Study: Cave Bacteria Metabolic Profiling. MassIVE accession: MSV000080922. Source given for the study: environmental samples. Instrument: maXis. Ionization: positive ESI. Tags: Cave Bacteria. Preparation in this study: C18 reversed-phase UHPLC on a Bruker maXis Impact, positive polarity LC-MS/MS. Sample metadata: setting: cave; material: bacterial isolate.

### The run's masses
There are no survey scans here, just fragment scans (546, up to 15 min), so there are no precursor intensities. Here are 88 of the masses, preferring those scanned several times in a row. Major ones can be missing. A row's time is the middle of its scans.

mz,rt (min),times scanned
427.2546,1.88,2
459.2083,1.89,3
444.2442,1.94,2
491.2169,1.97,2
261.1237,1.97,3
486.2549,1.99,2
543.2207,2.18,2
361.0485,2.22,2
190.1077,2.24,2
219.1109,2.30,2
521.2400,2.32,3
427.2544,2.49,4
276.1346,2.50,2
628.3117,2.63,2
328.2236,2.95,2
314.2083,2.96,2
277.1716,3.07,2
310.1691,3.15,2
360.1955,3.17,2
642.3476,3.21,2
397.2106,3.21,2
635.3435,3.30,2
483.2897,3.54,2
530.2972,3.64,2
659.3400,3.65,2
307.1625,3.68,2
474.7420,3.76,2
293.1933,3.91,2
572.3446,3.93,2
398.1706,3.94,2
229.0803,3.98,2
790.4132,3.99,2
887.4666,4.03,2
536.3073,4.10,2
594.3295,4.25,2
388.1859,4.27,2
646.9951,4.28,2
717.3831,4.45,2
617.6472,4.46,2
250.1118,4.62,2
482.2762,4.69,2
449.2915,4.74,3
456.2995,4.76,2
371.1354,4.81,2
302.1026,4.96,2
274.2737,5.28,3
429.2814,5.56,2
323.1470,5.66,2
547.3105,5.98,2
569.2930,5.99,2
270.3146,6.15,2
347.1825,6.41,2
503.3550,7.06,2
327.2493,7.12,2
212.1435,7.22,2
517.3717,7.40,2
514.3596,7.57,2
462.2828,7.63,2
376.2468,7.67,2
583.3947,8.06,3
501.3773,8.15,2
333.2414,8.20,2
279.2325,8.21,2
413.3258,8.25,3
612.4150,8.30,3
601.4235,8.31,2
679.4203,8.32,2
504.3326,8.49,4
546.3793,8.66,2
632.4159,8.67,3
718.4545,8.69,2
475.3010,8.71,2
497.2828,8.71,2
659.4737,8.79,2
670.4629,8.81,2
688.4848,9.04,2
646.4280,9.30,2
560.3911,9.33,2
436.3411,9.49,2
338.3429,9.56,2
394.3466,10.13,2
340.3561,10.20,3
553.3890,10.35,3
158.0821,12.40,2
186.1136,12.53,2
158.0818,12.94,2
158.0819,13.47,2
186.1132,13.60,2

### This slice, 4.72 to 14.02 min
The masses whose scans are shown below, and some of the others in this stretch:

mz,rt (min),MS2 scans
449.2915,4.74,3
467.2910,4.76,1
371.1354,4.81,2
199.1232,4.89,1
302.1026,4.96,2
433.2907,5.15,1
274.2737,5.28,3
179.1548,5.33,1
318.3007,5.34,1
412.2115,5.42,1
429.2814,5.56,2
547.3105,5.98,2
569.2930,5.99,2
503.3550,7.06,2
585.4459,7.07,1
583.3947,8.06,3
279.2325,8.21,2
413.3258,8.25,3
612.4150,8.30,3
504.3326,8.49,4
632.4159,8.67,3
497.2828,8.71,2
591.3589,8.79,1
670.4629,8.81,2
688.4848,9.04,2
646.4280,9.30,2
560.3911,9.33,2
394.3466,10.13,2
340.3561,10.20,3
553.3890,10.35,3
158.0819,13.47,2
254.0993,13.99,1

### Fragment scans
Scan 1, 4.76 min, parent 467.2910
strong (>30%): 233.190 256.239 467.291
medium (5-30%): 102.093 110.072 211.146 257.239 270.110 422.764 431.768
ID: Fragments with one fitting formula: 102.093 C5H12NO+. No formula scored well. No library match.

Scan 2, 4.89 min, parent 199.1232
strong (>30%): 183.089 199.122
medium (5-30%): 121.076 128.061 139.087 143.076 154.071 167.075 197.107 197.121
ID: Tentative composition C13H15N2+.

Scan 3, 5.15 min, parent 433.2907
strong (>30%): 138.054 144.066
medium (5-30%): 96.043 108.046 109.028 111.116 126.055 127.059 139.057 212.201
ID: Fragments with one fitting formula: 111.116 C8H15+. No formula scored well. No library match.

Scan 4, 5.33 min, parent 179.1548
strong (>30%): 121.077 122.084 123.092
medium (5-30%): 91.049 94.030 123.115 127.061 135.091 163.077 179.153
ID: Likely formula C11H18N2 ([M+H]+, ion C11H19N2+).
Assigned peaks:
  121.077 = C7H9N2+ (loss of C4H10)
  123.092 = C7H11N2+ (loss of C4H8)
  123.115 = C9H15+ (loss of C2H4N2)
  135.091 = C8H11N2+ (loss of C3H8)
  179.153 = C11H19N2+ (precursor)
Structure candidates for C11H18N2 [M+H]+, most likely first:
  Cc1cnc(C)c(CCC(C)C)n1 (0.33)
  2-ethyl-3-(2-methylbutyl)pyrazine, CCc1nccnc1CC(C)CC (0.11)
  2,3-dimethyl-5-(2-methylbutyl)pyrazine, CCC(C)Cc1cnc(C)c(C)n1 (0.06)
  not listed (0.50)

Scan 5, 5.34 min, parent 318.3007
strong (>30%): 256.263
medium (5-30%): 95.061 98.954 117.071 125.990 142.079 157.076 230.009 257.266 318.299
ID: Tentative composition C18H40NO3+.
Assigned peaks:
  256.263 = C16H34NO+ (loss of C2H6O2)
  318.299 = C18H40NO3+ (precursor)

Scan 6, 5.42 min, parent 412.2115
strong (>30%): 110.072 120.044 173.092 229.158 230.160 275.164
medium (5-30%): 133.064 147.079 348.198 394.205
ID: Tentative composition C24H30NO5+.
Assigned peaks:
  120.044 = C7H6NO+
  133.064 = C9H9O+
  147.079 = C10H11O+
  229.158 = C16H21O+
  275.164 = C17H23O3+
  348.198 = C23H26NO2+ (loss of CH2O2 + H2O)
  394.205 = C24H28NO4+ (loss of H2O)

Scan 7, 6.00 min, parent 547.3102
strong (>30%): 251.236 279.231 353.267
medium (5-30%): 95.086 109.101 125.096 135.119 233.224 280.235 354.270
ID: Tentative composition C27H47O11+.
Assigned peaks:
  95.086 = C7H11+
  109.101 = C8H13+
  125.096 = C8H13O+
  251.236 = C17H31O+
  279.231 = C18H31O2+
  353.267 = C21H37O4+

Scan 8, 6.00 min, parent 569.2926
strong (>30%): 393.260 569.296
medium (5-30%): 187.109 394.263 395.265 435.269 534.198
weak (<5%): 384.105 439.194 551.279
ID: Precursor loses H2O to 551.279, C6H8O6 to 393.260. Candidate ion formulas, none certain: C24H45N2O13+, score 0.13. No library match.

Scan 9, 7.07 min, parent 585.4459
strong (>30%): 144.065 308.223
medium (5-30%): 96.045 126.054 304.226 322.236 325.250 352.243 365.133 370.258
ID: No formula scored well. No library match.

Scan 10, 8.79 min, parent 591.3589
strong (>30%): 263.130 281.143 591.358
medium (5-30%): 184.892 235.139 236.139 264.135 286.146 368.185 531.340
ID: Precursor loses C2H4O2 to 531.340. No formula scored well. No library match.

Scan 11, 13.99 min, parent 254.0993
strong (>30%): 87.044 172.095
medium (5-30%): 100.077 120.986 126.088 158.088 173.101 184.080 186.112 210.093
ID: The ion is C10H17NNaO5+. Another ion of the same compound would help confirm this.
Assigned peaks:
  87.044 = C4H7O2+
  100.077 = C5H10NO+
  126.088 = C5H13NNaO+

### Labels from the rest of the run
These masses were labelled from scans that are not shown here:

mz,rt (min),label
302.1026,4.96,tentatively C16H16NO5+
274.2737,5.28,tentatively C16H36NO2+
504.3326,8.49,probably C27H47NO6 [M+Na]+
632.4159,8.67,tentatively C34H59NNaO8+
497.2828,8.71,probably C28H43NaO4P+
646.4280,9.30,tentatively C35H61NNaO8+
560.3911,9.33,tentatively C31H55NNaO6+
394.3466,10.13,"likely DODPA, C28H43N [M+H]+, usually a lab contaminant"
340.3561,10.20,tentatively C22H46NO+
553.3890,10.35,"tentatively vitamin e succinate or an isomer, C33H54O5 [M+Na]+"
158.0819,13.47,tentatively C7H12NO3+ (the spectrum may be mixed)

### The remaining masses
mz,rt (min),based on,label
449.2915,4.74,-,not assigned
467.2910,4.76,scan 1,not assigned
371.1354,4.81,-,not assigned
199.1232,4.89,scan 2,tentatively C13H15N2+
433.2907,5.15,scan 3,not assigned
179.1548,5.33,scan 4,probably C11H18N2 [M+H]+
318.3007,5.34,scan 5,tentatively C18H40NO3+
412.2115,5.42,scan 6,tentatively C24H30NO5+
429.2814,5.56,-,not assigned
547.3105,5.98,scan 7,tentatively C27H47O11+
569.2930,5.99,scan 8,not assigned
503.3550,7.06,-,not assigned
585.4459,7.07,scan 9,not assigned
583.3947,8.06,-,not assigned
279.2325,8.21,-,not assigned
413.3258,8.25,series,"likely a PEG-type polymer or detergent, in a series with steps of C2H4O"
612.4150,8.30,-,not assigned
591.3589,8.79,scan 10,not assigned
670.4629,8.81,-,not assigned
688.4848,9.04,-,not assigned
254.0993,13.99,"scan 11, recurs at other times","probably C10H17NNaO5+ (perhaps background, or a peak's tail)"